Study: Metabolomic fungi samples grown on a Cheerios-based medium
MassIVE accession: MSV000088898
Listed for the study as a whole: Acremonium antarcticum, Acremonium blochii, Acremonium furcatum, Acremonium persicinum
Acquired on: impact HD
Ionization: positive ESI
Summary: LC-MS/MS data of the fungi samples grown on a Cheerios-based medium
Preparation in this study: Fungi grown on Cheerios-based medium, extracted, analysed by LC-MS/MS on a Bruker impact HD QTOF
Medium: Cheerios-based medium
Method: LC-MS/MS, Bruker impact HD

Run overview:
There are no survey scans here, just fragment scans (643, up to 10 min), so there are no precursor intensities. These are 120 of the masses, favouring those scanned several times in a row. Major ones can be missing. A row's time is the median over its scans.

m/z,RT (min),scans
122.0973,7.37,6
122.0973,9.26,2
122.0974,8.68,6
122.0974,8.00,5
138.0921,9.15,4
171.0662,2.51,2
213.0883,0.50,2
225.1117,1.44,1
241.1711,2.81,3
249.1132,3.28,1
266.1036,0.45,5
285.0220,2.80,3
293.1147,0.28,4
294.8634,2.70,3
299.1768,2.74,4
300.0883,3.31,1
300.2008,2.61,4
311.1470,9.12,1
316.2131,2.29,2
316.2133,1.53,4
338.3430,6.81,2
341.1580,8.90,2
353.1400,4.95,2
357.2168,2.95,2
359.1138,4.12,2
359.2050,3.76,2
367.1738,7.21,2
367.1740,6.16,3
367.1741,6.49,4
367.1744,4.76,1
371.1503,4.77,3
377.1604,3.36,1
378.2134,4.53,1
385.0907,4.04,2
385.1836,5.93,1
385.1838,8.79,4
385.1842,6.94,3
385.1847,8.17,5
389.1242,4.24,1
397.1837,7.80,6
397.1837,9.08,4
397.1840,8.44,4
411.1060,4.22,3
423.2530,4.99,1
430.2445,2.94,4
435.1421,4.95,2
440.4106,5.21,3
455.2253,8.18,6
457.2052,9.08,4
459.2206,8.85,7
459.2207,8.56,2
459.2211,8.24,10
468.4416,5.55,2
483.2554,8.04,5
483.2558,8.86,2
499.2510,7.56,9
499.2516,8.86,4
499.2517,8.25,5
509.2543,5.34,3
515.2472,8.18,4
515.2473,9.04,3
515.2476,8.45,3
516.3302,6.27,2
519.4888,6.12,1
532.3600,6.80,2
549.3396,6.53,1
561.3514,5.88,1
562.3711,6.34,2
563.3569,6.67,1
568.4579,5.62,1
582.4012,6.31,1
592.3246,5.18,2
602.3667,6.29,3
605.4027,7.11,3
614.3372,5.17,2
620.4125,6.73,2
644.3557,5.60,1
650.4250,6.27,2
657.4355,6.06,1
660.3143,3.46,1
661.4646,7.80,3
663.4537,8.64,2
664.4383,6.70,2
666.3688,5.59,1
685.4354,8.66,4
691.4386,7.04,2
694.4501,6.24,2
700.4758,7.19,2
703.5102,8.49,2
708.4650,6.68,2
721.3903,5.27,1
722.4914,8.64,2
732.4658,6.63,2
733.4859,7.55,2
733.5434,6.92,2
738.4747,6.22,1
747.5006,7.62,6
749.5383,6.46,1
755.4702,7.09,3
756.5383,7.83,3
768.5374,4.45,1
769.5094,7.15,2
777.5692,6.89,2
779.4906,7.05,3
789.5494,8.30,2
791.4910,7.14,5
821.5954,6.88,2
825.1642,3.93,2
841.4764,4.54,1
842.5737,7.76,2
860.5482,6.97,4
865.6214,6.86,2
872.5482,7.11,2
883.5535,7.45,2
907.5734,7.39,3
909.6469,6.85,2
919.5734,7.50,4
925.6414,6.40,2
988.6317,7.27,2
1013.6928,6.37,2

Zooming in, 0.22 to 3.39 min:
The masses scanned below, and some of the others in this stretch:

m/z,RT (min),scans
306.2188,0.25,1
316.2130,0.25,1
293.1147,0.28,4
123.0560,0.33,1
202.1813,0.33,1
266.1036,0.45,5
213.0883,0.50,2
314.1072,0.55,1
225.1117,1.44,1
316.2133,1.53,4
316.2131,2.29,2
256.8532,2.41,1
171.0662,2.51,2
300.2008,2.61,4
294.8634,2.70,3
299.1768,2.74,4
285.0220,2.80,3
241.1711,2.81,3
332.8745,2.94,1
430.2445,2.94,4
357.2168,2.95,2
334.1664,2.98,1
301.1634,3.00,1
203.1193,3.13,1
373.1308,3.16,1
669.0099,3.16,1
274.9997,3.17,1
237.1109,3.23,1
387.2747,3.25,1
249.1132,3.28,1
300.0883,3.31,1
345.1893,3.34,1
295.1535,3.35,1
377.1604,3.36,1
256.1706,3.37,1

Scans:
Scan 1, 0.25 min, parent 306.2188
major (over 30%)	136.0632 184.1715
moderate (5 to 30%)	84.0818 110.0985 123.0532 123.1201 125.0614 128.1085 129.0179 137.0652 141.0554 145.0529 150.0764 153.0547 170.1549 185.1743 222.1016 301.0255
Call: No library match. Tentative formulas, best first: C17H28N3O2+ 0.32. Fragments with one fitting formula: 128.1085 C7H14NO+, 125.0614 C7H9O2+, 84.0818 C5H10N+.

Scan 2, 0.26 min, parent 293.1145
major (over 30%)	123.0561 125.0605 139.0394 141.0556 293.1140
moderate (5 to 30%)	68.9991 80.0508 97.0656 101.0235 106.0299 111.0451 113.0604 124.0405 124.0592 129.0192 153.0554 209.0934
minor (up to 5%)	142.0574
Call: Ion formula probably C14H17N2O5+. Confidence 0.55.
Peak formulas, by exact mass: 80.0508: C5H6N+; 97.0656: C6H9O+ (loss of C8H8N2O4); 101.0235: C4H5O3+ (loss of C10H12N2O2); 106.0299: C6H4NO+ (loss of C8H13NO4); 111.0451: C6H7O2+ (loss of C8H10N2O3); 113.0604: C6H9O2+ (loss of C8H8N2O3); 123.0561: C6H7N2O+ (loss of C8H10O4); 124.0405: C6H6NO2+ (loss of C8H11NO3); 125.0605: C7H9O2+ (loss of C7H8N2O3); 129.0192: C5H5O4+ (loss of C9H12N2O); 139.0394: C7H7O3+ (loss of C7H10N2O2); 141.0556: C7H9O3+ (loss of C7H8N2O2); 153.0554: C8H9O3+ (loss of C6H8N2O2); 293.1140: C14H17N2O5+ precursor

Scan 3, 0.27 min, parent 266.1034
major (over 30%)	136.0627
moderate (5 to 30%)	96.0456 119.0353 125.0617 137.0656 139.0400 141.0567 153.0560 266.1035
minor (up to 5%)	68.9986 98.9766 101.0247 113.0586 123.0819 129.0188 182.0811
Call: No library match. No confident formula. Fragments with one fitting formula: 153.0560 C8H9O3+, 96.0456 C5H6NO+.

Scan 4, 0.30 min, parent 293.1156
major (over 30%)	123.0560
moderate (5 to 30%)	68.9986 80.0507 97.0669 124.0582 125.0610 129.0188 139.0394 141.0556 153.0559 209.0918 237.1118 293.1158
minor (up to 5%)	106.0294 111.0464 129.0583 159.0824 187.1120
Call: Ion formula probably C14H17N2O5+. Confidence 0.55.
Peak formulas, by exact mass: 68.9986: C3HO2+; 80.0507: C5H6N+; 106.0294: C6H4NO+ (loss of C8H13NO4); 123.0560: C6H7N2O+ (loss of C8H10O4); 129.0188: C5H5O4+ (loss of C9H12N2O); 139.0394: C7H7O3+ (loss of C7H10N2O2); 141.0556: C7H9O3+ (loss of C7H8N2O2); 153.0559: C8H9O3+ (loss of C6H8N2O2); 187.1120: C13H15O+ (loss of CH2N2O4); 293.1158: C14H17N2O5+ precursor

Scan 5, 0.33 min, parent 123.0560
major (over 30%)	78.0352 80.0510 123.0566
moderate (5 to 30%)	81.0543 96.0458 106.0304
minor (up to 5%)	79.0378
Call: The ion is C6H7N2O+. Confidence 1.00. Likely class: Pyridines and derivatives.
Peak formulas, by exact mass: 78.0352: C5H4N+ (loss of CH3NO); 80.0510: C5H6N+ (loss of HNCO); 96.0458: C5H6NO+ (loss of HCN); 106.0304: C6H4NO+ (loss of NH3); 123.0566: C6H7N2O+ precursor

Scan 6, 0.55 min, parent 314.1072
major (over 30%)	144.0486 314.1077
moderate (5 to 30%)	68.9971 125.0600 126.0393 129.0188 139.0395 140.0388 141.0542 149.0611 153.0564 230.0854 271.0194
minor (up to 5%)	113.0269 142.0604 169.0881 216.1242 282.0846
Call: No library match. No confident formula. Fragments with one fitting formula: 169.0881 C9H13O3+, 153.0564 C8H9O3+.

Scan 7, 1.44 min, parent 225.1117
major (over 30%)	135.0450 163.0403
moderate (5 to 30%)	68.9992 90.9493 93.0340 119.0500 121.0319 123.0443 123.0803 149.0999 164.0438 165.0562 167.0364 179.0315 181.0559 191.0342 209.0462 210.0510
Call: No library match. Tentative formulas, best first: C12H17O4+ 0.15.

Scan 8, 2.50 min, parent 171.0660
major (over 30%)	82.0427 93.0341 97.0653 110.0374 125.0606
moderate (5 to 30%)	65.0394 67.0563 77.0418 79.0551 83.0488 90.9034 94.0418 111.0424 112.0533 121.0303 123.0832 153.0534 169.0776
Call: Ion C8H11O4+, likely [M+H]+ of C8H10O4; structure open. Confidence 0.98.
Peak formulas, by exact mass: 65.0394: C5H5+ (loss of C3H6O4); 79.0551: C6H7+ (loss of C2H4O4); 93.0341: C6H5O+ (loss of C2H6O3); 97.0653: C6H9O+ (loss of C2H2O3); 110.0374: C6H6O2+•; 125.0606: C7H9O2+ (loss of CH2O2)
Candidates for C8H10O4 [M+H]+, with the chance of each: Penicillic acid, C=C(C)C(=O)C(=CC(=O)O)OC 0.46; 5-hydroxy-4-methoxy-5-prop-1-en-2-ylfuran-2-one, C=C(C)C1(O)OC(=O)C=C1OC 0.08; Aspersclerotiorone G, C=C(OC)C1(O)OC(=O)C=C1C 0.06; 3-methoxy-6,6-dimethylpyran-2,5-dione, COC1=CC(=O)C(C)(C)OC1=O 0.05; something else 0.35

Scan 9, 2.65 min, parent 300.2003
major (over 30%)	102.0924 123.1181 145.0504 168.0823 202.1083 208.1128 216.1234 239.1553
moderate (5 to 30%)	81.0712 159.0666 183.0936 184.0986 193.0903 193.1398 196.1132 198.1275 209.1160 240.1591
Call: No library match. No confident formula. Fragments with one fitting formula: 123.1181 C9H15+, 102.0924 C5H12NO+, 81.0712 C6H9+.

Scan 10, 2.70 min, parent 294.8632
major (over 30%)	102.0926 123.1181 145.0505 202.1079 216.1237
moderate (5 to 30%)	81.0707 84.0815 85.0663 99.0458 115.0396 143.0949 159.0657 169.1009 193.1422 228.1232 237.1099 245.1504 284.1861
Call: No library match. No confident formula. Fragments with one fitting formula: 85.0663 C5H9O+, 84.0815 C5H10N+, 81.0707 C6H9+.

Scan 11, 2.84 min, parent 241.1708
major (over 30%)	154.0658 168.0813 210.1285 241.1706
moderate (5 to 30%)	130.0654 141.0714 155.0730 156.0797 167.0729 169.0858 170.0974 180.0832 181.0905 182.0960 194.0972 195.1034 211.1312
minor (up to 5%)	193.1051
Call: Tentatively Festuclavine, CC1CC2c3cccc4[nH]cc(c34)CC2N(C)C1 (C16H20N2, [M+H]+). Confidence 0.55.
Peak formulas, by exact mass: 130.0654: C9H8N+ (loss of C7H13N); 141.0714: C11H9+ (loss of C5H12N2); 154.0658: C11H8N+ (loss of C5H13N); 168.0813: C12H10N+ (loss of C4H11N); 170.0974: C12H12N+ (loss of C4H9N); 181.0905: C13H11N+•; 210.1285: C15H16N+ (loss of CH5N); 241.1706: C16H21N2+ precursor
Candidates for C16H20N2 [M+H]+, with the chance of each: Festuclavine, CC1CC2c3cccc4[nH]cc(c34)CC2N(C)C1 0.55; CNC1C(C)CC2Cc3c[nH]c4cccc(c34)C21 (in silico) 0.03; something else 0.42

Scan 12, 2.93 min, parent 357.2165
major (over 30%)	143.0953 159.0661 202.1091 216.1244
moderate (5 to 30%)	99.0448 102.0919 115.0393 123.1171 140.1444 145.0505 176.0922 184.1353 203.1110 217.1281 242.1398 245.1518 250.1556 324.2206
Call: Likely magnesium adduct ion: MgC17H34N2O2Cl+. Confidence 0.51.

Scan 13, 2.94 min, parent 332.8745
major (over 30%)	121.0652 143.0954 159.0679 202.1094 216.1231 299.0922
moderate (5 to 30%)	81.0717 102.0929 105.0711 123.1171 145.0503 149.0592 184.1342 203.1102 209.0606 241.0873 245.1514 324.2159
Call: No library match. No confident formula. Fragments with one fitting formula: 123.1171 C9H15+, 105.0711 C8H9+, 102.0929 C5H12NO+.

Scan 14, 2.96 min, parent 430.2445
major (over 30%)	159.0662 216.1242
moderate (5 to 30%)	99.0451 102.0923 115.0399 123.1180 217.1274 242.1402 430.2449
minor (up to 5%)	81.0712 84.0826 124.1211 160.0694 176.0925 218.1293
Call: Likely COC(=O)CCC(=O)OCCN1C(C)(C)CC(OC(=O)CCC(=O)OC)CC1(C)C (C21H35NO8, [M+H]+). Confidence 0.78. Likely class: Carboxylic acids and derivatives.
Peak formulas, by exact mass: 99.0451: C5H7O2+; 102.0923: C5H12NO+; 115.0399: C5H7O3+ (*C(=O)CCC(=O)OC); 123.1180: C9H15+; 159.0662: C7H11O4+ (*CCOC(=O)CCC(=O)OC); 216.1242: C10H18NO4+; 242.1402: C12H20NO4+ (loss of C9H16O4); 430.2449: C21H36NO8+ precursor
Candidates for C21H35NO8 [M+H]+, with the chance of each: COC(=O)CCC(=O)OCCN1C(C)(C)CC(OC(=O)CCC(=O)OC)CC1(C)C 0.78; something else 0.22

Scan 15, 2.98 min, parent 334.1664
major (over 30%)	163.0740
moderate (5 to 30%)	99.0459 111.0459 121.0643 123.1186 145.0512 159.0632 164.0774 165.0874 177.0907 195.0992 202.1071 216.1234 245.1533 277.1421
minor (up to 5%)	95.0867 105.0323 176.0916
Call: Ion formula probably C18H24NO5+.

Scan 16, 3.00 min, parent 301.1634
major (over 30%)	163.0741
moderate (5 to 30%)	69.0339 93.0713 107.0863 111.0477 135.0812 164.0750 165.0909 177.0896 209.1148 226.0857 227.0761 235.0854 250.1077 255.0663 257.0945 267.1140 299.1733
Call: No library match. No confident formula. Fragments with one fitting formula: 107.0863 C8H11+, 93.0713 C7H9+.

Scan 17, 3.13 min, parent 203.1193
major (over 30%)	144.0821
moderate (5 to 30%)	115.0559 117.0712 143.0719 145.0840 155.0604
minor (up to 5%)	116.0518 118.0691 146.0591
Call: Ion formula probably C12H15N2O+. May be an in-source fragment. Confidence 0.70.
Peak formulas, by exact mass: 115.0559: C9H7+ (loss of C3H8N2O); 117.0712: C9H9+ (loss of C3H6N2O); 144.0821: C10H10N+ (loss of C2H5NO)

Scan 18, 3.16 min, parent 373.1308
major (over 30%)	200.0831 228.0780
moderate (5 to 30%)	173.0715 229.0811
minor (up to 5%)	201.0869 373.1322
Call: Tentatively Alantrypinone, CC12NC(=O)C(CC13C(=O)Nc1ccccc13)n1c2nc2ccccc2c1=O (C21H16N4O3, [M+H]+). Confidence 0.60. Likely class: Pyridopyrimidines.
Peak formulas, by exact mass: 173.0715: C10H9N2O+; 200.0831: C11H10N3O+ (loss of C10H7NO2); 228.0780: C12H10N3O2+ (loss of C9H7NO); 373.1322: C21H17N4O3+ precursor
Candidates for C21H16N4O3 [M+H]+, with the chance of each: Alantrypinone, CC12NC(=O)C(CC13C(=O)Nc1ccccc13)n1c2nc2ccccc2c1=O 0.60; something else 0.40

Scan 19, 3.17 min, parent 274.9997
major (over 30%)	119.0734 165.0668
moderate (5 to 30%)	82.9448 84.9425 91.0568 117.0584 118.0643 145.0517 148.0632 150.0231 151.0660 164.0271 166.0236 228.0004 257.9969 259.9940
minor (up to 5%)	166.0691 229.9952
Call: Ion formula probably C10H9Cl2N2O3+. Confidence 0.53.
Peak formulas, by exact mass: 82.9448: CHCl2+ (loss of C9H8N2O3); 117.0584: C8H7N+•; 119.0734: C8H9N+•; 164.0271: C9H7ClN+ (loss of CH2ClNO3); 165.0668: C8H9N2O2+ (loss of C2Cl2O); 257.9969: C10H8Cl2N2O2+•

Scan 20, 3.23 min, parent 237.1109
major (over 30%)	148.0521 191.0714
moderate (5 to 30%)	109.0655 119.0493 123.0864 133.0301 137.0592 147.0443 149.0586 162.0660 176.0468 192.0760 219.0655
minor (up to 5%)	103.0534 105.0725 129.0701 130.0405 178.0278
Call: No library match. No confident formula.

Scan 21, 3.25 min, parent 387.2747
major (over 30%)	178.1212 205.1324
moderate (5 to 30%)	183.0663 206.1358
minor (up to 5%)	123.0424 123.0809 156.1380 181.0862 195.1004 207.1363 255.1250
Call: The ion is C20H36N4NaO2+. Confidence 0.98.
Peak formulas, by exact mass: 178.1212: C9H17NNaO+; 205.1324: C10H18N2NaO+ (loss of C10H18N2O)

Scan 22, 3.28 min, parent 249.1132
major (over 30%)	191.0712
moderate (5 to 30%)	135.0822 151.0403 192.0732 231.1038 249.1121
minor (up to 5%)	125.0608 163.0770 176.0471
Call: Ion C14H17O4+, likely [M+H]+ of C14H16O4; structure open. Confidence 0.83.
Peak formulas, by exact mass: 135.0822: C9H11O+ (loss of C5H6O3); 151.0403: C8H7O3+ (loss of C6H10O); 191.0712: C11H11O3+ (loss of C3H6O); 231.1038: C14H15O3+ (loss of H2O); 249.1121: C14H17O4+ precursor

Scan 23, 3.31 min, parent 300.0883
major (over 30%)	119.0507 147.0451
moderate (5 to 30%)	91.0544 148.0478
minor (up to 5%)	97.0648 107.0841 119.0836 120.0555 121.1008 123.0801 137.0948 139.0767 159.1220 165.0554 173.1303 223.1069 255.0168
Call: C16H13NO5, [M+H]+: Avenanthramide A or an isomer (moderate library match). O=C(C=Cc1ccc(O)cc1)Nc1ccc(O)cc1C(=O)O. Compound class: Phenylpropanoids and polyketides > Cinnamic acids and derivatives.
Peak formulas, by exact mass: 91.0544: C7H7+; 119.0507: C8H7O+ (loss of C8H7NO4); 147.0451: C9H7O2+ (loss of C7H7NO3)

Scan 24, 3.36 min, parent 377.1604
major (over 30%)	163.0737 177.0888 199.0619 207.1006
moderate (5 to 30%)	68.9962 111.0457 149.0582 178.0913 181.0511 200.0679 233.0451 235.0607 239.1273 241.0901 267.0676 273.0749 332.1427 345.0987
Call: Ion formula probably C20H25O7+. Much of the strong signal is not assigned to this ion.

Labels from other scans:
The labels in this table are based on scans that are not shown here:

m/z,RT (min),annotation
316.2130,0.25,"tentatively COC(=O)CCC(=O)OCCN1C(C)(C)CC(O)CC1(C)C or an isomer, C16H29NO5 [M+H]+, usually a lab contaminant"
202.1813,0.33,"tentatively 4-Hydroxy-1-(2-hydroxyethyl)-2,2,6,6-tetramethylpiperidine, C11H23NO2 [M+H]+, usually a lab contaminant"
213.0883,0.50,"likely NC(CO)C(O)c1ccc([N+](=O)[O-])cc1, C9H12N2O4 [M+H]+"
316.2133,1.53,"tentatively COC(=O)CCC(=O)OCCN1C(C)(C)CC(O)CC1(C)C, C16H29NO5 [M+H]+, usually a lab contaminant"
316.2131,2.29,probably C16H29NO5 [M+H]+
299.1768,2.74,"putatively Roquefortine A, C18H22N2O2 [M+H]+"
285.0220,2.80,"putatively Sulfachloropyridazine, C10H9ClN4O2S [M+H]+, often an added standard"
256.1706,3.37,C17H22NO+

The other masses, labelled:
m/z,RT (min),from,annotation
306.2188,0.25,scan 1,unknown
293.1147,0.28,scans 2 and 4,tentatively C14H17N2O5+
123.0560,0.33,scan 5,C6H7N2O+
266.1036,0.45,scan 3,unknown
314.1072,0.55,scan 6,unknown
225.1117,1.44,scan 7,unknown
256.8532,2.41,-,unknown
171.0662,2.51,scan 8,probably C8H10O4 [M+H]+
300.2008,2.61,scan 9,unknown
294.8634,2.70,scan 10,unknown
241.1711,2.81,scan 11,"tentatively Festuclavine, C16H20N2 [M+H]+"
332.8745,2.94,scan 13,unknown
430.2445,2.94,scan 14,"likely COC(=O)CCC(=O)OCCN1C(C)(C)CC(OC(=O)CCC(=O)OC)CC1(C)C, C21H35NO8 [M+H]+, usually a lab contaminant"
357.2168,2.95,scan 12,probably a magnesium adduct ion
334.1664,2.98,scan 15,tentatively C18H24NO5+
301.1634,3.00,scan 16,unknown
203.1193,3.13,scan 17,tentatively C12H15N2O+
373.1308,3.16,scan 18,"tentatively Alantrypinone, C21H16N4O3 [M+H]+"
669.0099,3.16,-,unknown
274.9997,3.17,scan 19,tentatively C10H9Cl2N2O3+
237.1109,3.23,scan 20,unknown
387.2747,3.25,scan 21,C20H36N4NaO2+
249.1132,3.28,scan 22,probably C14H16O4 [M+H]+
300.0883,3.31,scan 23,"tentatively Avenanthramide A or an isomer, C16H13NO5 [M+H]+"
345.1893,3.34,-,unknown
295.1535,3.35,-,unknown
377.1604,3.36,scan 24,tentatively C20H25O7+ (the spectrum may be mixed)